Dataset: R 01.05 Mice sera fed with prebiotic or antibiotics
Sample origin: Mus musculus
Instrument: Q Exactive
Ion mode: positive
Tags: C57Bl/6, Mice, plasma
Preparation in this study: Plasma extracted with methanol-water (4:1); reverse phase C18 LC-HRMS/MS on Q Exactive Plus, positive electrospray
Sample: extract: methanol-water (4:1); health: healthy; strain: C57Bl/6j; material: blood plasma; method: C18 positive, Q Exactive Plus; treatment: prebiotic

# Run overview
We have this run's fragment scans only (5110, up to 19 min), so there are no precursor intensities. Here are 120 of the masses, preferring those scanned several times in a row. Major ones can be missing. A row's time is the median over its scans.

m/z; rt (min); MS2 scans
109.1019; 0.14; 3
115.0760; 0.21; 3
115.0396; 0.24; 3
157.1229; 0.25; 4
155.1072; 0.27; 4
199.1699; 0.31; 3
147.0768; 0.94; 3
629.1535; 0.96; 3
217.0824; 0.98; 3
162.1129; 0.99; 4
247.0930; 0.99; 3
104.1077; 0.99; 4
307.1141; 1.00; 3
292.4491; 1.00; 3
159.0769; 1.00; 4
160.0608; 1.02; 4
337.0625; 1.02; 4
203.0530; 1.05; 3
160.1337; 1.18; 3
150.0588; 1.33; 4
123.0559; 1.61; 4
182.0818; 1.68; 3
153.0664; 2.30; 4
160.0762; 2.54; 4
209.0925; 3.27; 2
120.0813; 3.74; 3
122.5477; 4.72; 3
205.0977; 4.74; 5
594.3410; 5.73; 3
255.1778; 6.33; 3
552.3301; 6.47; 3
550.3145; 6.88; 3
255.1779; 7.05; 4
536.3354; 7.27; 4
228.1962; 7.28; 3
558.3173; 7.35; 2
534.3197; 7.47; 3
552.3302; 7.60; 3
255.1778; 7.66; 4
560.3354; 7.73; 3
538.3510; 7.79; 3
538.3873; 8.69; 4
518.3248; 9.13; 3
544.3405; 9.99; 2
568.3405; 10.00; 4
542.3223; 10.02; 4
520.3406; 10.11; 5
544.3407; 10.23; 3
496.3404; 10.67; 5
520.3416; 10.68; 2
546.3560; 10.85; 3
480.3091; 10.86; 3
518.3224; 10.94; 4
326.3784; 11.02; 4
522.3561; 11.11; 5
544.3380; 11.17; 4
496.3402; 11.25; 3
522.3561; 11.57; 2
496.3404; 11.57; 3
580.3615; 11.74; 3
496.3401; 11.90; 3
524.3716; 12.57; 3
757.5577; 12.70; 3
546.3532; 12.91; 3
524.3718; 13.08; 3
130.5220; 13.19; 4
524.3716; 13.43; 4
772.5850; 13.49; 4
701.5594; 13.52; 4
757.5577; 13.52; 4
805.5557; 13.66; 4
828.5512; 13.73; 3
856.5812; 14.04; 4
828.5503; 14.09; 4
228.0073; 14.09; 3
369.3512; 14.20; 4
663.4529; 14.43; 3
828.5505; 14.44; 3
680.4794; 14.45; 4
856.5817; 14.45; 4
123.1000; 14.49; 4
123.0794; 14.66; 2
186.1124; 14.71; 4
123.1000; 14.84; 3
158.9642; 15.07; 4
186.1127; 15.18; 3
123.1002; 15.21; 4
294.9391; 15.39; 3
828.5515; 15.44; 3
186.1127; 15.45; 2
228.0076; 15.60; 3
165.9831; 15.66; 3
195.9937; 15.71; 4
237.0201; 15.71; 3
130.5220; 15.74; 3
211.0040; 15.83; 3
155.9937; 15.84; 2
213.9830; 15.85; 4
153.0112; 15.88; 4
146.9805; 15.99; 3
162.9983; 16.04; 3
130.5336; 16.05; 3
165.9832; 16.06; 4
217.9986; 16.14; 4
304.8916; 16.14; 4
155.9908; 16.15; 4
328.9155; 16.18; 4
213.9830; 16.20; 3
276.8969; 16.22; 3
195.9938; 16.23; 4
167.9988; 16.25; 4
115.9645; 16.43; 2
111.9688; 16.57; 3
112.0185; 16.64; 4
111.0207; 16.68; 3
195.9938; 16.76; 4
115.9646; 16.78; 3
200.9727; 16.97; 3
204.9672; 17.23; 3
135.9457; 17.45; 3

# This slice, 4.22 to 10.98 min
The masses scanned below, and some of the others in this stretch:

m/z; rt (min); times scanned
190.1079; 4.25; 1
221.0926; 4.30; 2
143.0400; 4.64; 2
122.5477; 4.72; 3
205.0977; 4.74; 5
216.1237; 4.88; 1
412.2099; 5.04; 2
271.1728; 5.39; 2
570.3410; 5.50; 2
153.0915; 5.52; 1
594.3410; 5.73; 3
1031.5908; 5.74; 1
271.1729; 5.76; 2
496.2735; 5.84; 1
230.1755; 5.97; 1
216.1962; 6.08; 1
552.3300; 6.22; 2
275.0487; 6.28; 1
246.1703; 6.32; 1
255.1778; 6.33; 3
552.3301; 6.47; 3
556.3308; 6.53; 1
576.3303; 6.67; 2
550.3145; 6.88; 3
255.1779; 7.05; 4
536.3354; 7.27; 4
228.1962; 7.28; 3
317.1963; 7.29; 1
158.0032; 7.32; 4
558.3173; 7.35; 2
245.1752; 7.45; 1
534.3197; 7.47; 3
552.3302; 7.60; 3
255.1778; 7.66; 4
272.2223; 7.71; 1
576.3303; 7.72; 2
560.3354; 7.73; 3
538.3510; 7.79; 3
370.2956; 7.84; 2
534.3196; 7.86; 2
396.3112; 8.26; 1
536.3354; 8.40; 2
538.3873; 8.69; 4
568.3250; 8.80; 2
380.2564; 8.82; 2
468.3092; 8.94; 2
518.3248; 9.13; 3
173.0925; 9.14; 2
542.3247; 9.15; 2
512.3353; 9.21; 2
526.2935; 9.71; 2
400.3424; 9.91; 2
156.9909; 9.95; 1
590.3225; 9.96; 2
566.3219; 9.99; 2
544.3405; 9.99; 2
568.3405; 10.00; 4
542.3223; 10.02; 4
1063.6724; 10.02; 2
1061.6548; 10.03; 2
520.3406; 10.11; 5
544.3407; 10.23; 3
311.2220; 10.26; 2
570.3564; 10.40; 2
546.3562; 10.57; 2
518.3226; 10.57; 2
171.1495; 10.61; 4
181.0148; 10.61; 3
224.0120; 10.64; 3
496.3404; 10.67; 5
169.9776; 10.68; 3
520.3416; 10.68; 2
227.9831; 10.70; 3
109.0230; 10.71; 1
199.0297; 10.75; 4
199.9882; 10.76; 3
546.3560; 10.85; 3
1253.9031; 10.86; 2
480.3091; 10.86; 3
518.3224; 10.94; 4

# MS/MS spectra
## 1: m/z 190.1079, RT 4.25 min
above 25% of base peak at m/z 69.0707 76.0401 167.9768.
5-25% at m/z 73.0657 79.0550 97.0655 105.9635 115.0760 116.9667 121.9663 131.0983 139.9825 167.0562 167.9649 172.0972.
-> The ion is C8H16NO4+. Confidence 1.00. Class: Carboxylic acids and derivatives.

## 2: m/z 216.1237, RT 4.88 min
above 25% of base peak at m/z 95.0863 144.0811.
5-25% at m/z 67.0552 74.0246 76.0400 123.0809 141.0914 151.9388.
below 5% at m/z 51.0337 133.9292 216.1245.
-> The ion is C10H18NO4+. Confidence 1.00. Class: Carboxylic acids and derivatives.

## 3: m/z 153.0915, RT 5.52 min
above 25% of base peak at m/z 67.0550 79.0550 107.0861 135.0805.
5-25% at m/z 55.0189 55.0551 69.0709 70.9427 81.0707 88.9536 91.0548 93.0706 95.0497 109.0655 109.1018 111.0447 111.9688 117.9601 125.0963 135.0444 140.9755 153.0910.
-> The ion is C9H13O2+. Confidence 1.00.

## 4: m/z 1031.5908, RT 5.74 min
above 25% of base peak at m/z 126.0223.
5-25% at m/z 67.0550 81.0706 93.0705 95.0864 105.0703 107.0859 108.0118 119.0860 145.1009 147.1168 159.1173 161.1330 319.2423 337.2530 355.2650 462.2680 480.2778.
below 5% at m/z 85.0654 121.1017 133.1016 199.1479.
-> The ion is C52H91N2O14S2+. Confidence 1.00. Class: Steroids and steroid derivatives.

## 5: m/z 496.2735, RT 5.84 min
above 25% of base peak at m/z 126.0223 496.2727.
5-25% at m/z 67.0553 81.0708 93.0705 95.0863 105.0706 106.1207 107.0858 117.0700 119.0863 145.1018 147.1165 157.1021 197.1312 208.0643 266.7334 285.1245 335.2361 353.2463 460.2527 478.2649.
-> The ion is C26H42NO6S+. Confidence 1.00. Class: Steroids and steroid derivatives.
Ranked candidates for C26H41NO6S [M+H]+:
CC(CCC(=O)NCCS(=O)(=O)O)C1CCC2C3C(=O)C=C4CC(O)CCC4(C)C3CCC12C (in silico): 0.04
CC(CCC(=O)NCCS(=O)(=O)O)C1CCC2C3=CCC4CC(O)CCC4(C)C3CC(=O)C21C (in silico): 0.04
CC(CCC(=O)NCCS(=O)(=O)O)C1CCC2C3=C(C(=O)CC21C)C1(C)CCC(O)CC1CC3 (in silico): 0.03
not listed: 0.89

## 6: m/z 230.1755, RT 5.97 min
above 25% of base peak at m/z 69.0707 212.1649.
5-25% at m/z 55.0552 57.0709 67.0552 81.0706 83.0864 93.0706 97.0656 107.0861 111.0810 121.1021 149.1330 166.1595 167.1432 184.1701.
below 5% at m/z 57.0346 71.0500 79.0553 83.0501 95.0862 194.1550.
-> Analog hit: a known compound | CCCC(C)CC(CN)CC(=O)O | [M+H]+ | delta +42.0106 | +C2H2O. Likely C12H23NO3, observed as [M+H]+. The link is tentative.

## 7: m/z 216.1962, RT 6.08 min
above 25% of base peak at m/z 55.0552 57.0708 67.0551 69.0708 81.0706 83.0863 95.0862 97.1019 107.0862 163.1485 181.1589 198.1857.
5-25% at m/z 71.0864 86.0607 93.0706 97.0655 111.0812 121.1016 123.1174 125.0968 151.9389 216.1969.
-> The ion is C12H26NO2+. Confidence 1.00. Class: Fatty Acyls.

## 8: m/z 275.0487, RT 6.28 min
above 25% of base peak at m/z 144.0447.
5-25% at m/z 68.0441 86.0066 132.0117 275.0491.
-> Likely formula C13H10N2O3S ([M+H]+, ion C13H11N2O3S+). Confidence 0.97.
Ranked candidates for C13H10N2O3S [M+H]+:
Indolokine A4, O=C(C1=NC(C(=O)O)CS1)c1c[nH]c2ccccc12: 0.49
not listed: 0.51

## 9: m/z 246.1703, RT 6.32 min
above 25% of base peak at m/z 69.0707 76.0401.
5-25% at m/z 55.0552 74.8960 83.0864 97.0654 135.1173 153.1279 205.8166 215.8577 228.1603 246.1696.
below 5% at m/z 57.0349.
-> The ion is C12H24NO4+. Confidence 1.00. Class: Carboxylic acids and derivatives.

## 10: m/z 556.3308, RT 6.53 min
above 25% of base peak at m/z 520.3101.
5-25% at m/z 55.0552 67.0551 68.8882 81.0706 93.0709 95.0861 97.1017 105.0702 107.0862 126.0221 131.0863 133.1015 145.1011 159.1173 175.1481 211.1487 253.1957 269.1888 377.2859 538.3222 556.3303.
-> The ion is C29H50NO7S+. Confidence 0.99. Class: Steroids and steroid derivatives.

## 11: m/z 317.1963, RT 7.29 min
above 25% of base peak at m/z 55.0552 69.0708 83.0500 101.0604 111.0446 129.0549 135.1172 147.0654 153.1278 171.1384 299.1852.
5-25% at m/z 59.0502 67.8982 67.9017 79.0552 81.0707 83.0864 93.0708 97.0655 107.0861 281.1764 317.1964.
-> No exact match. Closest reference: 3-hydroxydecanoyl glutamic acid, CCCCCCCC(O)CC(=O)NC(CCC(=O)O)C(=O)O ([M+H]+ 318.1911), shifted by -0.9952 (+CH -N). Formula C16H28O6, [M+H]+. Treat the relationship as a lead only.

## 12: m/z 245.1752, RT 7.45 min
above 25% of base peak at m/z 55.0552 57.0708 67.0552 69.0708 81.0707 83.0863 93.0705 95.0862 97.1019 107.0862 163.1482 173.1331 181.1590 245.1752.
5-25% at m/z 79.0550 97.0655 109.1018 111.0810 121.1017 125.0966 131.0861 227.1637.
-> Putatively Brassylic acid (C13H24O4, [M+H]+): O=C(O)CCCCCCCCCCCC(=O)O The spectrum does not place double bonds or branches. (Lipids and lipid-like molecules > Fatty Acyls)

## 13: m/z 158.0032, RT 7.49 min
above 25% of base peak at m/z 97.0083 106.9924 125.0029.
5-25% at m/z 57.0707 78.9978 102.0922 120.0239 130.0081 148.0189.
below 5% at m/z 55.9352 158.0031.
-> Neutral losses: CO to 130.0081. Formula: undetermined. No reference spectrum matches.

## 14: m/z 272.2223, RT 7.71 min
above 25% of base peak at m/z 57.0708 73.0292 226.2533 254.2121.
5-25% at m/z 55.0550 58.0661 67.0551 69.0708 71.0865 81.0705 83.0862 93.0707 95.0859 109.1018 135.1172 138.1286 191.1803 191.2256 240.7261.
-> Neutral losses: H2O to 254.2121. The ion is C15H30NO3+. A better scan would help confirm this. Confidence 0.98.
Ranked candidates for C15H29NO3 [M+H]+:
15-amino-15-oxopentadecanoic acid, NC(=O)CCCCCCCCCCCCCC(=O)O (in silico): 0.10
N-Dodecanoyl-N-methylglycine, CCCCCCCCCCCC(=O)N(C)CC(=O)O: 0.05
not listed: 0.85

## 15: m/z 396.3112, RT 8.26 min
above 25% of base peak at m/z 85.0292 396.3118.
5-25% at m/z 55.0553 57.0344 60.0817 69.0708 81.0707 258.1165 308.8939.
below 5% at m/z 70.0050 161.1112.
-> The ion is C23H42NO4+. Confidence 1.00. Class: Fatty Acyls.

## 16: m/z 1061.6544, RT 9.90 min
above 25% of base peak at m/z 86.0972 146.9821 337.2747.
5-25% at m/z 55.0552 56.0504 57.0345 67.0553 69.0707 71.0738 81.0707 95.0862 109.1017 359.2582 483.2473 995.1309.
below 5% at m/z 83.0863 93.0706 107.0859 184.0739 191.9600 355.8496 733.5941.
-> Ion formula probably C52H100N2NaO14P2+. Another ion of the same compound would help confirm this. Confidence 0.76.

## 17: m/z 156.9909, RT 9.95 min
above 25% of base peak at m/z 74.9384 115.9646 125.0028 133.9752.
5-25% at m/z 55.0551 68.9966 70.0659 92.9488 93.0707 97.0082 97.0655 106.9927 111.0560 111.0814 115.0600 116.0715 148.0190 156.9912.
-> Likely inorganic or metal-containing ion. A better scan would help confirm this. Confidence 0.78.

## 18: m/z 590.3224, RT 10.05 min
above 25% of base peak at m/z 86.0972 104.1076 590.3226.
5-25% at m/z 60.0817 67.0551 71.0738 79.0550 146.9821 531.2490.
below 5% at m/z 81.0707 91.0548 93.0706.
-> A weak lead: LPC 22:6, C30H50NO7P, [M+Na]+. Confidence 0.69.

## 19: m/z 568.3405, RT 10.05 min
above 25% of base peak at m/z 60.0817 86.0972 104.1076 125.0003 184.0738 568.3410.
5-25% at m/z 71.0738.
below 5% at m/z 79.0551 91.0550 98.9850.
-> Appears at about the same time as scan 18, and the two masses fit one molecule, C30H50NO7P, as [M+Na]+ there and [M+H]+ here. Fragments are those of a lysophosphatidylcholine. Mass fits LPC 22:6, C30H50NO7P, as [M+H]+.

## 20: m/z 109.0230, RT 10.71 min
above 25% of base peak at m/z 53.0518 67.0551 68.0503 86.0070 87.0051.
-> Likely inorganic or metal-containing ion. A better scan would help confirm this. Confidence 0.78.

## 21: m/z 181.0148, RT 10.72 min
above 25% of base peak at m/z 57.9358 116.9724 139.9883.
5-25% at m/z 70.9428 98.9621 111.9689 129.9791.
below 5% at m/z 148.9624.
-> Likely inorganic or metal-containing ion. Confidence 0.80.

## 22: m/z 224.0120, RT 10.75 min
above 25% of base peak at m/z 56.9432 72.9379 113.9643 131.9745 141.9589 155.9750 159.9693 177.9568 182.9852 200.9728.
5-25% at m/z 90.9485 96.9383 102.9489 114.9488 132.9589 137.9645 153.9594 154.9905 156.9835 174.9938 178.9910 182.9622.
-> Likely inorganic or metal-containing ion. Confidence 0.80.

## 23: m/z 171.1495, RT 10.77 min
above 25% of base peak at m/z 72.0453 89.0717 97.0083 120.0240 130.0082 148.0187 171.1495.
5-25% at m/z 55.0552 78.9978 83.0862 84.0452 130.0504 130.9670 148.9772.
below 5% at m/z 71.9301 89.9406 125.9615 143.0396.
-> Likely formula C9H18N2O ([M+H]+, ion C9H19N2O+). Confidence 0.79.
Ranked candidates for C9H18N2O [M+H]+:
3-Cyclohexyl-1,1-dimethylurea, CN(C)C(=O)NC1CCCCC1: 0.43
not listed: 0.57

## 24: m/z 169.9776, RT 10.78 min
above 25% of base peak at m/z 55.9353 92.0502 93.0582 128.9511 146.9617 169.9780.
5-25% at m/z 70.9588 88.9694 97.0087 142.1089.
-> Likely inorganic or metal-containing ion. Confidence 0.80.

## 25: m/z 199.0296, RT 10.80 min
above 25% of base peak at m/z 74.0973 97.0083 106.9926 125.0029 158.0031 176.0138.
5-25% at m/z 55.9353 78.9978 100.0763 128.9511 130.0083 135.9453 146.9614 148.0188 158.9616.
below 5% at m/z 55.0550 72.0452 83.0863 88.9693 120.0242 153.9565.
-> Formula: undetermined. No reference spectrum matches.

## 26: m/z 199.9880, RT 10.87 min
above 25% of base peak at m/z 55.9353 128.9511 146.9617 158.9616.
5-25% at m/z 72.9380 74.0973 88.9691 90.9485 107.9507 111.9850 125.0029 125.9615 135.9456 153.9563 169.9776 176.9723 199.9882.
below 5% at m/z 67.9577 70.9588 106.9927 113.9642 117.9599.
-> Likely inorganic or metal-containing ion. Confidence 0.80.

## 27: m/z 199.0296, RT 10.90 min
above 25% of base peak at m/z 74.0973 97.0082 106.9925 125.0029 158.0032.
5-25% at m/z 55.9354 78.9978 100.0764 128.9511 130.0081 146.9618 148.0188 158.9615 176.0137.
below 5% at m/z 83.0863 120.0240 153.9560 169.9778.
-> Formula: undetermined. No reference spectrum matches.

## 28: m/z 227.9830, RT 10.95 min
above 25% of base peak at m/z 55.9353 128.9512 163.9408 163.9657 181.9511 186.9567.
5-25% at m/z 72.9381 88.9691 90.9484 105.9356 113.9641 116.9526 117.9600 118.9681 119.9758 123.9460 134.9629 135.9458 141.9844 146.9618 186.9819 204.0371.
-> Likely inorganic or metal-containing ion. Confidence 0.80.

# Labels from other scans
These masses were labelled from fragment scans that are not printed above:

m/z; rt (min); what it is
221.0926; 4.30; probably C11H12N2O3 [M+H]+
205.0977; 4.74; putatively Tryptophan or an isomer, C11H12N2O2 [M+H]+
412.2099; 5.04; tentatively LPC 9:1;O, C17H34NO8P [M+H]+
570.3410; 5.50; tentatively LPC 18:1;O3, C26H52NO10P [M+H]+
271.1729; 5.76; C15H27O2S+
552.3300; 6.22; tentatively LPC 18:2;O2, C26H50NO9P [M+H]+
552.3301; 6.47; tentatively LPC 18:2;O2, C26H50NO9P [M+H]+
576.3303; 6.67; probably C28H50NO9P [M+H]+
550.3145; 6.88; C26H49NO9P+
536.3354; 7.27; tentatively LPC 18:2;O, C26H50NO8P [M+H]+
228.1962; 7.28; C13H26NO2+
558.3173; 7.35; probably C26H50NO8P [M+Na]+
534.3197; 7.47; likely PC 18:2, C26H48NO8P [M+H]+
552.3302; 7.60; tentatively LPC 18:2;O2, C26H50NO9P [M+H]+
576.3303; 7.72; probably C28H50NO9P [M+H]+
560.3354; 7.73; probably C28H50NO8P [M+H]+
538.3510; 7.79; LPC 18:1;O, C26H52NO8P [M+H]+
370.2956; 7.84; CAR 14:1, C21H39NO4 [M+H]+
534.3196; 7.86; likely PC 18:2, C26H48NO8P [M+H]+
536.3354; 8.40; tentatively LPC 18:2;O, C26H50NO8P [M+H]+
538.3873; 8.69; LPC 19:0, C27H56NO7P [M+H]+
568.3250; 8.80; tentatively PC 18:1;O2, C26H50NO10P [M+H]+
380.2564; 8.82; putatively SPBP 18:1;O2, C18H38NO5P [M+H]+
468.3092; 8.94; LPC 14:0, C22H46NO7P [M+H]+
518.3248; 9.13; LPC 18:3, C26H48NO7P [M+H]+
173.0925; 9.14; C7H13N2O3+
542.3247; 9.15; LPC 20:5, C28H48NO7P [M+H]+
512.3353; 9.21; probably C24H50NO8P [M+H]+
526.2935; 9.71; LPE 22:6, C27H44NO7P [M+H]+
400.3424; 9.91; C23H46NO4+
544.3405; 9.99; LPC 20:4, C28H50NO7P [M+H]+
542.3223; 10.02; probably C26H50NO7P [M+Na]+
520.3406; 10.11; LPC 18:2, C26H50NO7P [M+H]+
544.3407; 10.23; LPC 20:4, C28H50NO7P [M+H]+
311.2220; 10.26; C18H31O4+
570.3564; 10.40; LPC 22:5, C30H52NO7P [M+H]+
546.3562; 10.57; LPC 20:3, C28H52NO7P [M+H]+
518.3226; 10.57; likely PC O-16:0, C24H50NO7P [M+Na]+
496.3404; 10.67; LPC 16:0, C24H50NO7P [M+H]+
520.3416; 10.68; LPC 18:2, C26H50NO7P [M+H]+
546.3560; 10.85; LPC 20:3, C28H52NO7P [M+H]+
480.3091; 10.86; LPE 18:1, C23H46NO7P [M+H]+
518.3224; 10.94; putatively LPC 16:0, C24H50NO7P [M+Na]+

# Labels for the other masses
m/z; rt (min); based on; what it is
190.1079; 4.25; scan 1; C8H16NO4+
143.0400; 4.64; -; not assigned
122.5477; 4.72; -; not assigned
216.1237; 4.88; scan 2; C10H18NO4+
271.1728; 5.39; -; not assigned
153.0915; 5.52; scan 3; C9H13O2+
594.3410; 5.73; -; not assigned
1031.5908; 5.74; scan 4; C52H91N2O14S2+
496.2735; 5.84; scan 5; C26H42NO6S+
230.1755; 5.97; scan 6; probably C12H23NO3 [M+H]+
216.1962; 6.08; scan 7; C12H26NO2+
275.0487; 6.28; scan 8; probably C13H10N2O3S [M+H]+
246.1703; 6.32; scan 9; C12H24NO4+
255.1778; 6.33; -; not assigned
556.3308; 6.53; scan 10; C29H50NO7S+
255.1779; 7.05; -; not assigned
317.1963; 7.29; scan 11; probably C16H28O6 [M+H]+
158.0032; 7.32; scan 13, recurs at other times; not assigned (perhaps background, or a peak's tail)
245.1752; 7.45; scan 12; putatively Brassylic acid or an isomer, C13H24O4 [M+H]+, usually a lab contaminant
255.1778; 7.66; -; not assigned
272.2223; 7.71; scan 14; probably C15H30NO3+
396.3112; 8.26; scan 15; C23H42NO4+
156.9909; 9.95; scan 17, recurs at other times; probably an inorganic or metal-containing ion (perhaps background, or a peak's tail)
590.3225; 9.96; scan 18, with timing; probably [M+Na]+ of the molecule that gives 568.3405 (LPC 22:6)
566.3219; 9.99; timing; probably [M+Na]+ of the molecule that gives 544.3405 (LPC 20:4)
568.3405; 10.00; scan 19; LPC 22:6, C30H50NO7P [M+H]+
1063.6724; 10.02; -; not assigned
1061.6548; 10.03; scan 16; tentatively C52H100N2NaO14P2+
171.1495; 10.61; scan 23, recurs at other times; probably C9H18N2O [M+H]+ (perhaps background, or a peak's tail)
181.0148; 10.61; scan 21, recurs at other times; probably an inorganic or metal-containing ion (perhaps background, or a peak's tail)
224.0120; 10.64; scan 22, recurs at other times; probably an inorganic or metal-containing ion (perhaps background, or a peak's tail)
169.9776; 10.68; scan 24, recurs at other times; probably an inorganic or metal-containing ion (perhaps background, or a peak's tail)
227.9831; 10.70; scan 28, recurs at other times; probably an inorganic or metal-containing ion (perhaps background, or a peak's tail)
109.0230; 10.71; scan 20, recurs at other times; probably an inorganic or metal-containing ion (perhaps background, or a peak's tail)
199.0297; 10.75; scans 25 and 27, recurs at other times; not assigned (perhaps background, or a peak's tail)
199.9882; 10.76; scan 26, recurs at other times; probably an inorganic or metal-containing ion (perhaps background, or a peak's tail)
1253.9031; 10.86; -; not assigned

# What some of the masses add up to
- At 9.99 min, 2 masses probably come from one molecule, LPC 20:4 (C28H50NO7P): 544.3405 [M+H]+ and 566.3219 [M+Na]+.
- At 10.00 min, 2 masses probably come from one molecule, LPC 22:6 (C30H50NO7P): 568.3405 [M+H]+ and 590.3225 [M+Na]+.